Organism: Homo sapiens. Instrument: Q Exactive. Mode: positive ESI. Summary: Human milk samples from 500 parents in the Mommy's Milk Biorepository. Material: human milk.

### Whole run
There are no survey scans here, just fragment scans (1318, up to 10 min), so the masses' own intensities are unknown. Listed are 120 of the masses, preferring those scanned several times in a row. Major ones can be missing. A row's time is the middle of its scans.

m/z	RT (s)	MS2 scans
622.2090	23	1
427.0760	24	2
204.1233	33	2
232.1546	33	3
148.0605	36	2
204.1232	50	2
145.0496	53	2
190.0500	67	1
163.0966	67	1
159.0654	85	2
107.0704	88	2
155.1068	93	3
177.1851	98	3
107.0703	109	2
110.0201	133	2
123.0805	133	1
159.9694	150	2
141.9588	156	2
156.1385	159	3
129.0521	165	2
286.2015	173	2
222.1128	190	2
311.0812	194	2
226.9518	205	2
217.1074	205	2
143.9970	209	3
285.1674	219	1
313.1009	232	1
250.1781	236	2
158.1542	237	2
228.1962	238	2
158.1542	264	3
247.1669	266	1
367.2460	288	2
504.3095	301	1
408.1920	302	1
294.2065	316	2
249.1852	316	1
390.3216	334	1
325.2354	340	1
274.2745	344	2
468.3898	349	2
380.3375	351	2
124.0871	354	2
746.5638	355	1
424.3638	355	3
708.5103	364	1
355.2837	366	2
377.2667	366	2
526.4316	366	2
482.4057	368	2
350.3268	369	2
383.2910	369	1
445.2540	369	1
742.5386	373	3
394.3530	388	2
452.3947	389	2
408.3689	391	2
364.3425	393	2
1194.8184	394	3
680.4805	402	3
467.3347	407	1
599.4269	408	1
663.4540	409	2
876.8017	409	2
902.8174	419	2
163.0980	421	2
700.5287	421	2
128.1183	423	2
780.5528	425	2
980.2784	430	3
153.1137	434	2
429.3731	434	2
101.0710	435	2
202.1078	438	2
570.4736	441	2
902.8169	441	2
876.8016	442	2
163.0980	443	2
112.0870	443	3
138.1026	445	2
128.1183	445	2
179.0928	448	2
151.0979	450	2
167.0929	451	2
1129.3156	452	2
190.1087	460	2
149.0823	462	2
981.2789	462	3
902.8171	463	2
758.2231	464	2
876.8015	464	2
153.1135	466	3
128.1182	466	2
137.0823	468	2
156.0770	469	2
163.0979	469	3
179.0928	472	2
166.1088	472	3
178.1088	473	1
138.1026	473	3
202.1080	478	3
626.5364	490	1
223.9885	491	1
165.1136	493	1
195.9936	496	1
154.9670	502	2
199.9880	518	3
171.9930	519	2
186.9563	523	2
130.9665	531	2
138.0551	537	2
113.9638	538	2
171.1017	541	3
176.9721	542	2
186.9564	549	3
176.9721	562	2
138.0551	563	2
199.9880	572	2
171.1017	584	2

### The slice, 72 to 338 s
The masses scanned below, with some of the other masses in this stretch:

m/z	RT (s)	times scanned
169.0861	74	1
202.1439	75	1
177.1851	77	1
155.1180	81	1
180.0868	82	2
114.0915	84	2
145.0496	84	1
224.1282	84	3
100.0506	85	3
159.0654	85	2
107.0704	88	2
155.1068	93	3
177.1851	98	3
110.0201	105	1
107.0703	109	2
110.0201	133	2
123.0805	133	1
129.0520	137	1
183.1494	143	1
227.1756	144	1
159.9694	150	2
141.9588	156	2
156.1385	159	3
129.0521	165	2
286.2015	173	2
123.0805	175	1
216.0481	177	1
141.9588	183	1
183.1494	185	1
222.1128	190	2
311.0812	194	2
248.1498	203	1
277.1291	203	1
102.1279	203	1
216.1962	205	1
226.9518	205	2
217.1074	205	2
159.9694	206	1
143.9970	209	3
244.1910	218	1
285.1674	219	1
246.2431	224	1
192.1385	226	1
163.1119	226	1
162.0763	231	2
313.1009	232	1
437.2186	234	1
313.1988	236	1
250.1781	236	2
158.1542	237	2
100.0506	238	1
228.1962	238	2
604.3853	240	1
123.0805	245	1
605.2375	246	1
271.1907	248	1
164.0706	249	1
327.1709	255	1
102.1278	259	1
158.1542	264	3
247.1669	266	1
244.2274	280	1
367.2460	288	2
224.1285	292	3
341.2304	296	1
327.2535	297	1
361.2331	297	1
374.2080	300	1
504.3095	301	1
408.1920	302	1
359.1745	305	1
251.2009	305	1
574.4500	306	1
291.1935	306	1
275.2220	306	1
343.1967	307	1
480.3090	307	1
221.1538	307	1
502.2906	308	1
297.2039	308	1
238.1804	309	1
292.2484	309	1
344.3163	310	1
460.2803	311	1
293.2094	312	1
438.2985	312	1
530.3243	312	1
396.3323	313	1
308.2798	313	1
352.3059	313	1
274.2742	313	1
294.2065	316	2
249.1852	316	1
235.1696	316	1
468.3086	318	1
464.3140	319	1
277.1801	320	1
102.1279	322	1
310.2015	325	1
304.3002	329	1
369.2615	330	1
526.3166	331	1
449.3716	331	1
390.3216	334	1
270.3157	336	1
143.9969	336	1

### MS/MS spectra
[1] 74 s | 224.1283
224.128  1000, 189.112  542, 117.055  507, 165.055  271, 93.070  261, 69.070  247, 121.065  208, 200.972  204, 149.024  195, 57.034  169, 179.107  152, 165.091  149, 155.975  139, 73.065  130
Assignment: Ion formula probably C12H18NO3+.
Fragment ions:
- 224.128: C12H18NO3+ precursor
- 179.107: C11H15O2+
- 165.091: C10H13O2+
- 165.055: C9H9O3+
- 121.065: C8H9O+
- 117.055: C5H9O3+
- 93.070: C7H9+
- 73.065: C4H9O+
- 69.070: C5H9+
- 57.034: C3H5O+

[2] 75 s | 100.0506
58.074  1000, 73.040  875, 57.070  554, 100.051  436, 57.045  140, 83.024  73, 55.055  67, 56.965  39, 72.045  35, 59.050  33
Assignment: C3H6N3O+; most likely C3H5N3O as [M+H]+. No structure assigned.

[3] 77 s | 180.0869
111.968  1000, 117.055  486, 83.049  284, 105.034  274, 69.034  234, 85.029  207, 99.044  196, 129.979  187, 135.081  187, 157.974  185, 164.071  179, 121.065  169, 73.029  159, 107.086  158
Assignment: Composition C6H14NO5+; not identified further. A better scan would help confirm this. Some main peaks are unassigned, so the spectrum may be mixed.

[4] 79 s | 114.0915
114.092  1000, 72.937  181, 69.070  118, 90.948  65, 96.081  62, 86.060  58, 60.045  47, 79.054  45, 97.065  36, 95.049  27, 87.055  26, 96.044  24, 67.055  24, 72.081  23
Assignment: Composition C6H12NO+; not identified further.
Fragment ions:
- 114.092: C6H12NO+ precursor
- 97.065: C6H9O+
- 96.081: C6H10N+
- 86.060: C4H8NO+
- 79.054: C6H7+
- 72.081: C4H10N+
- 69.070: C5H9+
- 67.055: C5H7+
- 60.045: C2H6NO+

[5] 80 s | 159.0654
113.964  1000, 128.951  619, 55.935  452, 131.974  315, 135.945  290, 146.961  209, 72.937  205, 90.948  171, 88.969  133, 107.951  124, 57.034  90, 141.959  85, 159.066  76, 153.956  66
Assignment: Ion formula probably C7H11O4+. May be an in-source fragment. Some main peaks are unassigned, so the spectrum may be mixed.

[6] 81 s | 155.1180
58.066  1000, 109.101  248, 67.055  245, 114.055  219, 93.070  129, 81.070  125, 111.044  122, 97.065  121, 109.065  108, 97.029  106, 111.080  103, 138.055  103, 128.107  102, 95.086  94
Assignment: C8H15N2O+; most likely C8H14N2O as [M+H]+. No structure assigned.
Fragment ions:
- 128.107: C7H14NO+
- 111.080: C7H11O+
- 109.065: C7H9O+
- 97.065: C6H9O+
- 95.086: C7H11+
- 93.070: C7H9+
- 81.070: C6H9+
- 67.055: C5H7+
- 58.066: C3H8N+

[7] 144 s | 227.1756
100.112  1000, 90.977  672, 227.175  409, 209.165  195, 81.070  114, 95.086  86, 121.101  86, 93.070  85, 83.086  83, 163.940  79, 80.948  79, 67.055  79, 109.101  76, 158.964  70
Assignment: Ion formula probably C12H23N2O2+.
Fragment ions:
- 227.175: C12H23N2O2+ precursor
- 209.165: C12H21N2O+
- 121.101: C9H13+
- 109.101: C8H13+
- 100.112: C6H14N+
- 95.086: C7H11+
- 93.070: C7H9+
- 83.086: C6H11+
- 81.070: C6H9+
- 67.055: C5H7+
Structure candidates for C12H22N2O2 [M+H]+, most likely first:
- 1,8-diazacyclotetradecane-2,7-dione, O=C1CCCCC(=O)NCCCCCCN1 (0.17)
- 3-(2-methylbutyl)-6-propan-2-ylpiperazine-2,5-dione, CCC(C)CC1NC(=O)C(C(C)C)NC1=O (0.04)
- 3-pentyl-6-propan-2-ylpiperazine-2,5-dione, CCCCCC1NC(=O)C(C(C)C)NC1=O (0.04)
- other (0.75)

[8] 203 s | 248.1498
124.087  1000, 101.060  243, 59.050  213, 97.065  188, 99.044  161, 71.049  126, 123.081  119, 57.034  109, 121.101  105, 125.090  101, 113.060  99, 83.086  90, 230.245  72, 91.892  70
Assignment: C11H22NO5+; most likely C11H18O5 as [M+NH4]+. No structure assigned. A better scan would help confirm this.
Fragment ions:
- 123.081: C8H11O+
- 121.101: C9H13+
- 113.060: C6H9O2+
- 101.060: C5H9O2+
- 99.044: C5H7O2+
- 97.065: C6H9O+
- 83.086: C6H11+
- 71.049: C4H7O+
- 59.050: C3H7O+
- 57.034: C3H5O+

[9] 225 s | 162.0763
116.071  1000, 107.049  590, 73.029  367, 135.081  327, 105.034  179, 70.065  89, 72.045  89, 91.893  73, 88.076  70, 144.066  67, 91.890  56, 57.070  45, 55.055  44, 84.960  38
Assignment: C6H12NO4+; most likely C6H11NO4 as [M+H]+. No structure assigned. A better scan would help confirm this.
Fragment ions:
- 144.066: C6H10NO3+
- 116.071: C5H10NO2+
- 88.076: C4H10NO+
- 73.029: C3H5O2+
- 72.045: C3H6NO+
- 70.065: C4H8N+
- 57.070: C4H9+
- 55.055: C4H7+

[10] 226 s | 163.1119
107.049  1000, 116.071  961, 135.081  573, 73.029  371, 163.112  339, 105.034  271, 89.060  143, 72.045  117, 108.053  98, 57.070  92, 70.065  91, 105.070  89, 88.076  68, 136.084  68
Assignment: Ion formula probably C11H15O+. The call may need more than this one scan.
Fragment ions:
- 163.112: C11H15O+ precursor
- 135.081: C9H11O+
- 107.049: C7H7O+
- 105.070: C8H9+
- 105.034: C7H5O+
- 57.070: C4H9+
Structure candidates for C11H16O2 [M+H-H2O]+, most likely first:
- 1-(4-ethoxyphenyl)propan-1-ol, CCOc1ccc(C(O)CC)cc1 (0.13)
- other (0.87)

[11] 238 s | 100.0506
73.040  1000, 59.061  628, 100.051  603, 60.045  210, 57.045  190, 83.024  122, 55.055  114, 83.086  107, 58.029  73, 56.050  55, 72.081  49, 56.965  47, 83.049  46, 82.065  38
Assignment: C3H6N3O+; most likely C3H5N3O as [M+H]+. No structure assigned. A better scan would help confirm this.
Fragment ions:
- 100.051: C3H6N3O+ precursor
- 83.024: C3H3N2O+
- 73.040: C2H5N2O+
- 60.045: C2H6NO+
- 58.029: C2H4NO+
- 57.045: C2H5N2+
Structure candidates for C3H5N3O [M+H]+, most likely first:
- cyanomethylurea, N#CCNC(N)=O (0.16)
- 5-amino-1H-imidazol-4-ol, Nc1[nH]cnc1O (0.06)
- N=C1OC(=N)C1N (in silico) (0.06)
- 4-amino-1,3-dihydroimidazol-2-one, Nc1c[nH]c(=O)[nH]1 (0.05)
- 2,5-dihydro-1H-1,3,5-triazin-6-one, O=C1NC=NCN1 (0.04)
- other (0.63)

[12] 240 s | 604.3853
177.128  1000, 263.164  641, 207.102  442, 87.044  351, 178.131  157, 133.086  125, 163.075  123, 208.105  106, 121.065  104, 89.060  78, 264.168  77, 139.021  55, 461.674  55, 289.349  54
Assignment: [M+NH4]+ of C34H50O8, probably Cc1cc(CCC(=O)OCCOCCOCCOC(=O)CCc2cc(C)c(O)c(C(C)(C)C)c2)cc(C(C)(C)C)c1O. Likely class: Benzene and substituted derivatives.
Fragment ions:
- 263.164: C16H23O3+ (*CCOC(=O)CCc1cc(C)c(O)c(C(C)(C)C)c1)
- 207.102: C12H15O3+
- 177.128: C12H17O+ (*Cc1cc(C)c(O)c(C(C)(C)C)c1)
- 163.075: C10H11O2+
- 121.065: C8H9O+
- 87.044: C4H7O2+
Structure candidates for C34H50O8 [M+NH4]+, most likely first:
- Cc1cc(CCC(=O)OCCOCCOCCOC(=O)CCc2cc(C)c(O)c(C(C)(C)C)c2)cc(C(C)(C)C)c1O (0.84)
- other (0.16)

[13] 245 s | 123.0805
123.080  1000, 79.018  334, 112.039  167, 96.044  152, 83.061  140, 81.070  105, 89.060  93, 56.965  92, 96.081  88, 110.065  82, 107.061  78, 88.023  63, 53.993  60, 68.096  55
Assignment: C8H11O+; most likely C8H10O as [M+H]+. No structure assigned.

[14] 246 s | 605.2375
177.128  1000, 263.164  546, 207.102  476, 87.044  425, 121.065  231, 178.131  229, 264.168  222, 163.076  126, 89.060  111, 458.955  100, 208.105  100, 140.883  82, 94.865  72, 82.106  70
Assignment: C33H34N4NaO6+; most likely C33H34N4O6 as [M+Na]+. No structure assigned. Another ion of the same compound would help confirm this.
Fragment ions:
- 263.164: C16H23O3+
- 207.102: C12H15O3+
- 177.128: C12H17O+
- 163.076: C10H11O2+
- 121.065: C8H9O+
- 87.044: C4H7O2+

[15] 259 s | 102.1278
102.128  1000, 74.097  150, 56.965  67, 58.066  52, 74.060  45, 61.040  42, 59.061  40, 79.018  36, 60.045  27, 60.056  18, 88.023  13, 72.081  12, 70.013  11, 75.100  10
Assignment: [M+H]+ of C6H15N; best candidate, uncertain: Triethylamine, CCN(CC)CC.

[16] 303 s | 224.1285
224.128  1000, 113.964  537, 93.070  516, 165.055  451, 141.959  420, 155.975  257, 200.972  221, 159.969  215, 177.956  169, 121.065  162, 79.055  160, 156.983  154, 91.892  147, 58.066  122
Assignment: Composition C12H18NO3+; not identified further. A better scan would help confirm this.

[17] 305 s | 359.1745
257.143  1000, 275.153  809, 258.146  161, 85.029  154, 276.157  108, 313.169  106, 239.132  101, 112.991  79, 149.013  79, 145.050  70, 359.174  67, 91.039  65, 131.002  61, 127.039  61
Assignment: Candidate ion formulas, none certain: C14H33O6P2+, score 0.12. Mass differences fit CH2O2 to 313.169. By mass alone: 145.050 C6H9O4+, 127.039 C6H7O3+, 91.039 C3H7O3+, 85.029 C4H5O2+.

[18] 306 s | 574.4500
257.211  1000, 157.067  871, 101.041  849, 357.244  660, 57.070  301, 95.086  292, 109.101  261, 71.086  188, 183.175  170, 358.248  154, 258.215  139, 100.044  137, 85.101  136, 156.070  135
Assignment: By mass alone: 109.101 C8H13+, 95.086 C7H11+, 85.101 C6H13+, 71.086 C5H11+, 57.070 C4H9+.

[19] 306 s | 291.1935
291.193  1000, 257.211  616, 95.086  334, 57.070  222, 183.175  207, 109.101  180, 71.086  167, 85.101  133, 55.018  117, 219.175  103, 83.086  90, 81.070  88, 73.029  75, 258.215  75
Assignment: C16H28NaO3+; most likely C16H28O3 as [M+Na]+. No structure assigned. Another ion of the same compound would help confirm this.
Fragment ions:
- 291.193: C16H28NaO3+ precursor
- 219.175: C15H23O+
- 183.175: C12H23O+
- 109.101: C8H13+
- 95.086: C7H11+
- 85.101: C6H13+
- 83.086: C6H11+
- 81.070: C6H9+
- 73.029: C3H5O2+
- 71.086: C5H11+
- 57.070: C4H9+
- 55.018: C3H3O+

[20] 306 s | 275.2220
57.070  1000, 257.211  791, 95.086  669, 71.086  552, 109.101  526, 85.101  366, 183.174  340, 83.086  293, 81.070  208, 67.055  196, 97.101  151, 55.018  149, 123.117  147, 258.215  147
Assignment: [M+H]+ of MG 12:0, C15H30O4.
Fragment ions:
- 257.211: C15H29O3+
- 183.174: C12H23O+
- 123.117: C9H15+
- 109.101: C8H13+
- 97.101: C7H13+
- 95.086: C7H11+
- 85.101: C6H13+
- 83.086: C6H11+
- 81.070: C6H9+
- 71.086: C5H11+
- 67.055: C5H7+
- 57.070: C4H9+
- 55.018: C3H3O+

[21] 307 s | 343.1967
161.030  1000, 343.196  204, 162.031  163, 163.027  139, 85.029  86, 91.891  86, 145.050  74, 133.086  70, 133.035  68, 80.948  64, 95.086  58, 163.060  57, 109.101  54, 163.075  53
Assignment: By mass alone: 133.086 C6H13O3+, 109.101 C8H13+, 95.086 C7H11+, 85.029 C4H5O2+.

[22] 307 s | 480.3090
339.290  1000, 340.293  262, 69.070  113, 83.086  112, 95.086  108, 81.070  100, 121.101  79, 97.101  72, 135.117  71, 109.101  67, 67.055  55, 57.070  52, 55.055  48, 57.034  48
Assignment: LPE 18:1, C23H46NO7P, [M+H]+; lysophosphatidylethanolamine by its class-specific fragments. Double-bond position and branching are not determined.
Fragment ions:
- 339.290: C21H39O3+
- 135.117: C10H15+
- 121.101: C9H13+
- 109.101: C8H13+
- 97.101: C7H13+
- 95.086: C7H11+
- 83.086: C6H11+
- 81.070: C6H9+
- 69.070: C5H9+
- 67.055: C5H7+
- 57.070: C4H9+
- 57.034: C3H5O+
- 55.055: C4H7+

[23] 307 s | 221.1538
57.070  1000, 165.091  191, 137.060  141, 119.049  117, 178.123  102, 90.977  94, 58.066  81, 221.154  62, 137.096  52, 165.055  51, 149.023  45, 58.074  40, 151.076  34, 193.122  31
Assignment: [M+H]+ of C14H20O2, probably 2,6-Di-tert-butyl-1,4-benzoquinone, CC(C)(C)C1=CC(=O)C=C(C(C)(C)C)C1=O. Likely class: Prenol lipids.
Fragment ions:
- 221.154: C14H21O2+ precursor
- 165.091: C10H13O2+ (*C1=CC(=O)C=C(C(C)(C)C)C1=O)
- 137.096: C9H13O+
- 137.060: C8H9O2+
- 119.049: C8H7O+
- 57.070: C4H9+ (*C(C)(C)C)
Structure candidates for C14H20O2 [M+H]+, most likely first:
- 2,6-Di-tert-butyl-1,4-benzoquinone, CC(C)(C)C1=CC(=O)C=C(C(C)(C)C)C1=O (0.77)
- CC(C)(C)C1=CC(=O)C(C(C)(C)C)=CC1=O (0.08)
- other (0.15)

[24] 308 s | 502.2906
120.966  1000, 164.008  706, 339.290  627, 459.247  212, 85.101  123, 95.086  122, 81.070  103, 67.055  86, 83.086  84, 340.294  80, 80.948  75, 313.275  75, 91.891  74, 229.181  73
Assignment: Comes out with scan 22, and together they fit one molecule, C23H46NO7P, as [M+H]+ there and [M+Na]+ here. The ion is then C23H46NNaO7P+.
Fragment ions:
- 459.247: C21H41NaO7P+
- 339.290: C21H39O3+
- 313.275: C19H37O3+
- 229.181: C13H25O3+
- 164.008: C2H8NNaO4P+
- 95.086: C7H11+
- 85.101: C6H13+
- 83.086: C6H11+
- 81.070: C6H9+
- 67.055: C5H7+

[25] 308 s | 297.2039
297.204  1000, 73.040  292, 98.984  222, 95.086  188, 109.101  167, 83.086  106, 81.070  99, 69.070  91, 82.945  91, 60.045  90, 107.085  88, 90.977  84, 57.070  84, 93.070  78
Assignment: Appears at about the same time as scan 20, and the two masses fit one molecule, C15H30O4, as [M+H]+ there and [M+Na]+ here. That would make the ion C15H30NaO4+.
Fragment ions:
- 297.204: C15H30NaO4+ precursor
- 109.101: C8H13+
- 107.085: C8H11+
- 95.086: C7H11+
- 93.070: C7H9+
- 83.086: C6H11+
- 81.070: C6H9+
- 69.070: C5H9+
- 57.070: C4H9+

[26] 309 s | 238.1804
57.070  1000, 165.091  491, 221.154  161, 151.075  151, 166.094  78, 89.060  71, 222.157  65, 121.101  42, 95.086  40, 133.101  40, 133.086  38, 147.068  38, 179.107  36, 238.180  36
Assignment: Appears at about the same time as scan 23, and the two masses fit one molecule, C14H20O2, as [M+H]+ there and [M+NH4]+ here. [M+NH4]+ of C14H20O2; best candidate, uncertain: 2,6-Di-tert-butyl-1,4-benzoquinone, CC(C)(C)C1=CC(=O)C=C(C(C)(C)C)C1=O.
Fragment ions:
- 238.180: C14H24NO2+ precursor
- 221.154: C14H21O2+
- 165.091: C10H13O2+
- 151.075: C9H11O2+
- 121.101: C9H13+
- 95.086: C7H11+
- 57.070: C4H9+
Structure candidates for C14H20O2 [M+NH4]+, most likely first:
- 2,6-Di-tert-butyl-1,4-benzoquinone, CC(C)(C)C1=CC(=O)C=C(C(C)(C)C)C1=O (0.61)
- CC(C)(C)C1=CC(=O)C(C(C)(C)C)=CC1=O (0.12)
- other (0.27)

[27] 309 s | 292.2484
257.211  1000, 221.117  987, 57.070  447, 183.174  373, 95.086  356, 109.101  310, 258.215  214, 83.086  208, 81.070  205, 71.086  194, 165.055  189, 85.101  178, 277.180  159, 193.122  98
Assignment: Appears at about the same time as scan 20, and together they fit one molecule, C15H30O4, as [M+H]+ there and [M+NH4]+ here. Probably MG 12:0, C15H30O4, as [M+NH4]+.
Fragment ions:
- 257.211: C15H29O3+
- 183.174: C12H23O+
- 109.101: C8H13+
- 95.086: C7H11+
- 85.101: C6H13+
- 83.086: C6H11+
- 81.070: C6H9+
- 71.086: C5H11+
- 57.070: C4H9+

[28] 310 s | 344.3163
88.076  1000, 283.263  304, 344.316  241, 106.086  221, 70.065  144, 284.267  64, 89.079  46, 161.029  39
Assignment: Tentatively N,N-bis(2-hydroxyethyl)hexadecanamide, CCCCCCCCCCCCCCCC(=O)N(CCO)CCO or a related isomer (C20H41NO3, [M+H]+).
Fragment ions:
- 344.316: C20H42NO3+ precursor
- 283.263: C18H35O2+
- 106.086: C4H12NO2+
- 88.076: C4H10NO+
- 70.065: C4H8N+

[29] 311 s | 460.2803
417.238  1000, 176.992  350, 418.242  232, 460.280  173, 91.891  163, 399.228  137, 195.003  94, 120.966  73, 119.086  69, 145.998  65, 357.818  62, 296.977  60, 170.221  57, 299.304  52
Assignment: Tentatively the lipid LPE O-16:1 (C21H44NO6P, [M+Na]+).
Fragment ions:
- 460.280: C21H44NNaO6P+ precursor
- 417.238: C19H39NaO6P+
- 399.228: C19H37NaO5P+
- 195.003: C3H9NaO6P+
- 176.992: C3H7NaO5P+
- 145.998: C2H6NNaO3P+
- 119.086: C9H11+

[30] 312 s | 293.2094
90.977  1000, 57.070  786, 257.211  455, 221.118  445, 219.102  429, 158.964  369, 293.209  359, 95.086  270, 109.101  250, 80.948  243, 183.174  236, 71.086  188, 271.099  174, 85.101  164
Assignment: By mass alone: 109.101 C8H13+, 95.086 C7H11+, 85.101 C6H13+, 71.086 C5H11+, 57.070 C4H9+.

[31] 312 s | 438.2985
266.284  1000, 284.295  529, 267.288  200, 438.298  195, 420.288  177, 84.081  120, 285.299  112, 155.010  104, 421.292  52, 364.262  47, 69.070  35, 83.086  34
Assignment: Comes out with scan 29, and together they fit one molecule, C21H44NO6P, as [M+Na]+ there and [M+H]+ here. Lipid LPE O-16:1 (C21H44NO6P, [M+H]+), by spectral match.
Fragment ions:
- 438.298: C21H45NO6P+ precursor
- 420.288: C21H43NO5P+
- 364.262: C18H39NO4P+
- 284.295: C18H38NO+
- 266.284: C18H36N+
- 155.010: C3H8O5P+
- 84.081: C5H10N+
- 83.086: C6H11+

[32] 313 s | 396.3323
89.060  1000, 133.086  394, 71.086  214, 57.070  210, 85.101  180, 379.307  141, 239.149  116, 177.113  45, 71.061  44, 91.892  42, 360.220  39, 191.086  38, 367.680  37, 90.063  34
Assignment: Tentatively 2-[2-[2-[2-(2-decoxyethoxy)ethoxy]ethoxy]ethoxy]ethanol, CCCCCCCCCCOCCOCCOCCOCCOCCO or a related isomer (C20H42O6, [M+NH4]+). Likely class: Organooxygen compounds.
Fragment ions:
- 239.149: C10H23O6+
- 177.113: C8H17O4+
- 133.086: C6H13O3+
- 89.060: C4H9O2+
- 85.101: C6H13+
- 71.086: C5H11+
- 57.070: C4H9+

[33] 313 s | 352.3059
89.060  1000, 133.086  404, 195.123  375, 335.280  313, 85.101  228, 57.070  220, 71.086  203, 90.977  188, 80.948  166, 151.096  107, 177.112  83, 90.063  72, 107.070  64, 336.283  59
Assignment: Tentatively 2-[2-[2-(2-decoxyethoxy)ethoxy]ethoxy]ethanol, CCCCCCCCCCOCCOCCOCCOCCO or a related isomer (C18H38O5, [M+NH4]+).
Fragment ions:
- 335.280: C18H39O5+
- 195.123: C8H19O5+
- 151.096: C6H15O4+
- 107.070: C4H11O3+
- 85.101: C6H13+
- 71.086: C5H11+
- 57.070: C4H9+

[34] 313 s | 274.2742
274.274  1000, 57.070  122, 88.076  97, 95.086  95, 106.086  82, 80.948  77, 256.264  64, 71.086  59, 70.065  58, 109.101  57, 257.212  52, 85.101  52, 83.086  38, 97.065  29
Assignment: C16H36NO2+; most likely C16H35NO2 as [M+H]+. No structure assigned.
Fragment ions:
- 274.274: C16H36NO2+ precursor
- 256.264: C16H34NO+
- 109.101: C8H13+
- 106.086: C4H12NO2+
- 97.065: C6H9O+
- 95.086: C7H11+
- 88.076: C4H10NO+
- 85.101: C6H13+
- 83.086: C6H11+
- 71.086: C5H11+
- 70.065: C4H8N+
- 57.070: C4H9+
Structure candidates, most likely first:
- Lauryldiethanolamine, CCCCCCCCCCCCN(CCO)CCO as [M+H]+ (0.33)
- Palmitic acid, CCCCCCCCCCCCCCCC(=O)O as [M+NH4]+ (0.13)
- Methyl pentadecanoate, CCCCCCCCCCCCCCC(=O)OC as [M+NH4]+ (0.04)
- other (0.50)

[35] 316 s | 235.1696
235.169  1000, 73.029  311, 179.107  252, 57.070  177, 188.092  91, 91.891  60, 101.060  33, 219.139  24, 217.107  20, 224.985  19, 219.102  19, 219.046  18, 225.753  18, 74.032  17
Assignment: C15H23O2+; most likely C15H22O2 as [M+H]+. No structure assigned.
Fragment ions:
- 235.169: C15H23O2+ precursor
- 219.139: C14H19O2+
- 179.107: C11H15O2+
- 101.060: C5H9O2+
- 73.029: C3H5O2+
- 57.070: C4H9+
Structure candidates for C15H22O2 [M+H]+, most likely first:
- 3,5-Ditert-butyl-4-hydroxybenzaldehyde, CC(C)(C)c1cc(C=O)cc(C(C)(C)C)c1O (0.27)
- 3,5-Di-tert-butylsalicylaldehyde, CC(C)(C)c1cc(C=O)c(O)c(C(C)(C)C)c1 (0.19)
- 3,5-Di-tert-butylbenzoic acid, CC(C)(C)c1cc(C(=O)O)cc(C(C)(C)C)c1 (0.03)
- other (0.51)

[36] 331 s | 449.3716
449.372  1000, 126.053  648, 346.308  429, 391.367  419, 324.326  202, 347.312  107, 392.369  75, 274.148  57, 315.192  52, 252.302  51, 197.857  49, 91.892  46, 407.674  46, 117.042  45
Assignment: Tentatively carboxymethyl-dimethyl-[3-(octadecanoylamino)propyl]azanium, CCCCCCCCCCCCCCCCCC(=O)NCCC[N+](C)(C)CC(=O)[O-] or a related isomer (C25H50N2O3, [M+Na]+). Another ion of the same compound would help confirm this.
Fragment ions:
- 449.372: C25H50N2NaO3+ precursor
- 391.367: C23H48N2NaO+
- 346.308: C21H41NNaO+
- 324.326: C21H42NO+
- 126.053: C4H9NNaO2+

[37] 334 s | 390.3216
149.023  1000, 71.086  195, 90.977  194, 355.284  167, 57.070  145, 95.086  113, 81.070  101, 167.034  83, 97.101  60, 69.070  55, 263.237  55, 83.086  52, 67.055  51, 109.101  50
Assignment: C21H44NO5+; most likely C21H40O5 as [M+NH4]+. No structure assigned.

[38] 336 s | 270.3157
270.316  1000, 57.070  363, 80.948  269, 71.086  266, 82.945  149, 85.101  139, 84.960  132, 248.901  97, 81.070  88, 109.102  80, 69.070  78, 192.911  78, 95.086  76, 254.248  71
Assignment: Composition C18H40N+; not identified further.

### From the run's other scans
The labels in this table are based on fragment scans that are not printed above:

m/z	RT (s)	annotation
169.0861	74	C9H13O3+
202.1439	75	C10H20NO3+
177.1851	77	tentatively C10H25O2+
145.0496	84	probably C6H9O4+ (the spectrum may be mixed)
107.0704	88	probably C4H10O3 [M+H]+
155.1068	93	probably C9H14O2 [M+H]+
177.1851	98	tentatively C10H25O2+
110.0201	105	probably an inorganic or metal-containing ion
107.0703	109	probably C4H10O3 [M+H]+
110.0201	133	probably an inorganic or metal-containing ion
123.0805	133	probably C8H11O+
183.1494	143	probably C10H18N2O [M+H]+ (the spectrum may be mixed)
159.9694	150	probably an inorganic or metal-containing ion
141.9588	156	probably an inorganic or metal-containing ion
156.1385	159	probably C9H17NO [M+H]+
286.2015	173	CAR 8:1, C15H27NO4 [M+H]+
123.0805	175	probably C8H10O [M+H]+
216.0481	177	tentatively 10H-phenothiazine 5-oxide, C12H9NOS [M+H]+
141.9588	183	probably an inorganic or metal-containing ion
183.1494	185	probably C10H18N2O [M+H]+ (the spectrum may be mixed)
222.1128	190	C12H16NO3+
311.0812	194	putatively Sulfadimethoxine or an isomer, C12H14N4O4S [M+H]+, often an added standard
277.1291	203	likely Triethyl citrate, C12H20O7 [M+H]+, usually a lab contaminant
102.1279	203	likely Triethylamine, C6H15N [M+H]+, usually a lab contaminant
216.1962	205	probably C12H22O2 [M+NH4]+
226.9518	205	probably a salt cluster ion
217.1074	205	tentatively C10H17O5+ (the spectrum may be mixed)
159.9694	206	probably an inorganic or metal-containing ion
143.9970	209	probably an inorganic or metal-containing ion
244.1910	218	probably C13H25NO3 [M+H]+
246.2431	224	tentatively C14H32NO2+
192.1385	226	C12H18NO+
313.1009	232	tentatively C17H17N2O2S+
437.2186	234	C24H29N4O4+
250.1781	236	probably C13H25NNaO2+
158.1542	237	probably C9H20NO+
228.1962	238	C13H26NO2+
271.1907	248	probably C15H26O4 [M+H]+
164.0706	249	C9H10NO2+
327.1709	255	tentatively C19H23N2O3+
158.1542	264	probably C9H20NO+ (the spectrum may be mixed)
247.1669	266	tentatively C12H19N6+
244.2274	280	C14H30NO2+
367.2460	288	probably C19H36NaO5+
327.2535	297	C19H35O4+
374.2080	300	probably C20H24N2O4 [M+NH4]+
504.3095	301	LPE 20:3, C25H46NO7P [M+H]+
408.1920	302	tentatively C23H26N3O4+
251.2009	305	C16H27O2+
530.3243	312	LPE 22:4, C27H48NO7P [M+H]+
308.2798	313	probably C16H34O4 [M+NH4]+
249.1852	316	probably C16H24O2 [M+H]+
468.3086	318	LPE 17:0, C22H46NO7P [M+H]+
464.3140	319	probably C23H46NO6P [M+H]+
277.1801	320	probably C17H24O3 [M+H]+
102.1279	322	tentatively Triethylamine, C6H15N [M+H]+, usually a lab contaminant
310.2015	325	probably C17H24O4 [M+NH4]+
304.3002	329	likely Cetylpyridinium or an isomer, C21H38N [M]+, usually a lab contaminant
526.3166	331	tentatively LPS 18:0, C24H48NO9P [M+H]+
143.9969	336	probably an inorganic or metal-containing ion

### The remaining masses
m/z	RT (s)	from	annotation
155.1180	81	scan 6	probably C8H14N2O [M+H]+
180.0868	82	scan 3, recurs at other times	probably C6H14NO5+ (the spectrum may be mixed) (perhaps background, or a peak's tail)
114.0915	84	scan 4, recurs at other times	C6H12NO+ (perhaps background, or a peak's tail)
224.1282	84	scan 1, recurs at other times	tentatively C12H18NO3+ (perhaps background, or a peak's tail)
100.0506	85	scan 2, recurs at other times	probably C3H5N3O [M+H]+ (perhaps background, or a peak's tail)
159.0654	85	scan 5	tentatively C7H11O4+ (the spectrum may be mixed)
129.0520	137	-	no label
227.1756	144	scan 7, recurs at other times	tentatively C12H23N2O2+ (perhaps background, or a peak's tail)
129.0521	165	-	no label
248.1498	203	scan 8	probably C11H18O5 [M+NH4]+
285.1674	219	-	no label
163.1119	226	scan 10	tentatively C11H15O+
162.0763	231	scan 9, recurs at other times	probably C6H11NO4 [M+H]+ (perhaps background, or a peak's tail)
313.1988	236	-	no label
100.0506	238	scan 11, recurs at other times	probably C3H5N3O [M+H]+ (perhaps background, or a peak's tail)
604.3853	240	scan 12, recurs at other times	likely Cc1cc(CCC(=O)OCCOCCOCCOC(=O)CCc2cc(C)c(O)c(C(C)(C)C)c2)cc(C(C)(C)C)c1O, C34H50O8 [M+NH4]+, usually a lab contaminant (perhaps background, or a peak's tail)
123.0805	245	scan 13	probably C8H10O [M+H]+
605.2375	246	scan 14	probably C33H34N4O6 [M+Na]+
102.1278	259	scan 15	tentatively Triethylamine, C6H15N [M+H]+, usually a lab contaminant
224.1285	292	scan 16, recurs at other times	probably C12H18NO3+ (perhaps background, or a peak's tail)
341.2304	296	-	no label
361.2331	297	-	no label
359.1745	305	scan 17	no label
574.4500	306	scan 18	no label
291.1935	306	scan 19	probably C16H28O3 [M+Na]+
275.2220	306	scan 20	MG 12:0, C15H30O4 [M+H]+
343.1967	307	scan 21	no label
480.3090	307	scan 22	LPE 18:1, C23H46NO7P [M+H]+
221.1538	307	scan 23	likely 2,6-Di-tert-butyl-1,4-benzoquinone, C14H20O2 [M+H]+, usually a lab contaminant
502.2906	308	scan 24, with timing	probably [M+Na]+ of the molecule that gives 480.3090 (LPE 18:1)
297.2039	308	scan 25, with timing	probably [M+Na]+ of the molecule that gives 275.2220 (MG 12:0)
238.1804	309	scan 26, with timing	probably [M+NH4]+ of the molecule that gives 221.1538 (likely 2,6-Di-tert-butyl-1,4-benzoquinone), usually a lab contaminant
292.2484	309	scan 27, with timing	probably [M+NH4]+ of the molecule that gives 275.2220 (MG 12:0)
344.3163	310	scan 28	tentatively N,N-bis(2-hydroxyethyl)hexadecanamide or an isomer, C20H41NO3 [M+H]+, usually a lab contaminant
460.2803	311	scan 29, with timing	probably [M+Na]+ of the molecule that gives 438.2985 (putatively LPE O-16:1)
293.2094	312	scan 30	no label
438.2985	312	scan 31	putatively LPE O-16:1, C21H44NO6P [M+H]+
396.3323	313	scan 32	tentatively 2-[2-[2-[2-(2-decoxyethoxy)ethoxy]ethoxy]ethoxy]ethanol or an isomer, C20H42O6 [M+NH4]+, usually a lab contaminant
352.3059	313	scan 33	tentatively 2-[2-[2-(2-decoxyethoxy)ethoxy]ethoxy]ethanol or an isomer, C18H38O5 [M+NH4]+, usually a lab contaminant
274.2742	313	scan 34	probably C16H35NO2 [M+H]+
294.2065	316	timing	probably [M+NH4]+ of the molecule that gives 277.1801 (C17H24O3)
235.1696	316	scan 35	probably C15H22O2 [M+H]+
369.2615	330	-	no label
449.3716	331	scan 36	tentatively carboxymethyl-dimethyl-[3-(octadecanoylamino)propyl]azanium or an isomer, C25H50N2O3 [M+Na]+, usually a lab contaminant
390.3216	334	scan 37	probably C21H40O5 [M+NH4]+
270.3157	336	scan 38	probably C18H40N+

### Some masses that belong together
- At 306 s, 3 masses probably come from one molecule, MG 12:0 (C15H30O4): 275.2220 [M+H]+, 297.2039 [M+Na]+ and 292.2484 [M+NH4]+.
- At 307 s, 2 masses probably come from one molecule, LPE 18:1 (C23H46NO7P): 480.3090 [M+H]+ and 502.2906 [M+Na]+.
- At 307 s, 2 masses probably come from one molecule, likely 2,6-Di-tert-butyl-1,4-benzoquinone (C14H20O2), usually a lab contaminant: 221.1538 [M+H]+ and 238.1804 [M+NH4]+.
- At 312 s, 2 masses probably come from one molecule, putatively LPE O-16:1 (C21H44NO6P): 438.2985 [M+H]+ and 460.2803 [M+Na]+.
- At 320 s, 2 masses probably come from one molecule, C17H24O3: 277.1801 [M+H]+ and 294.2065 [M+NH4]+.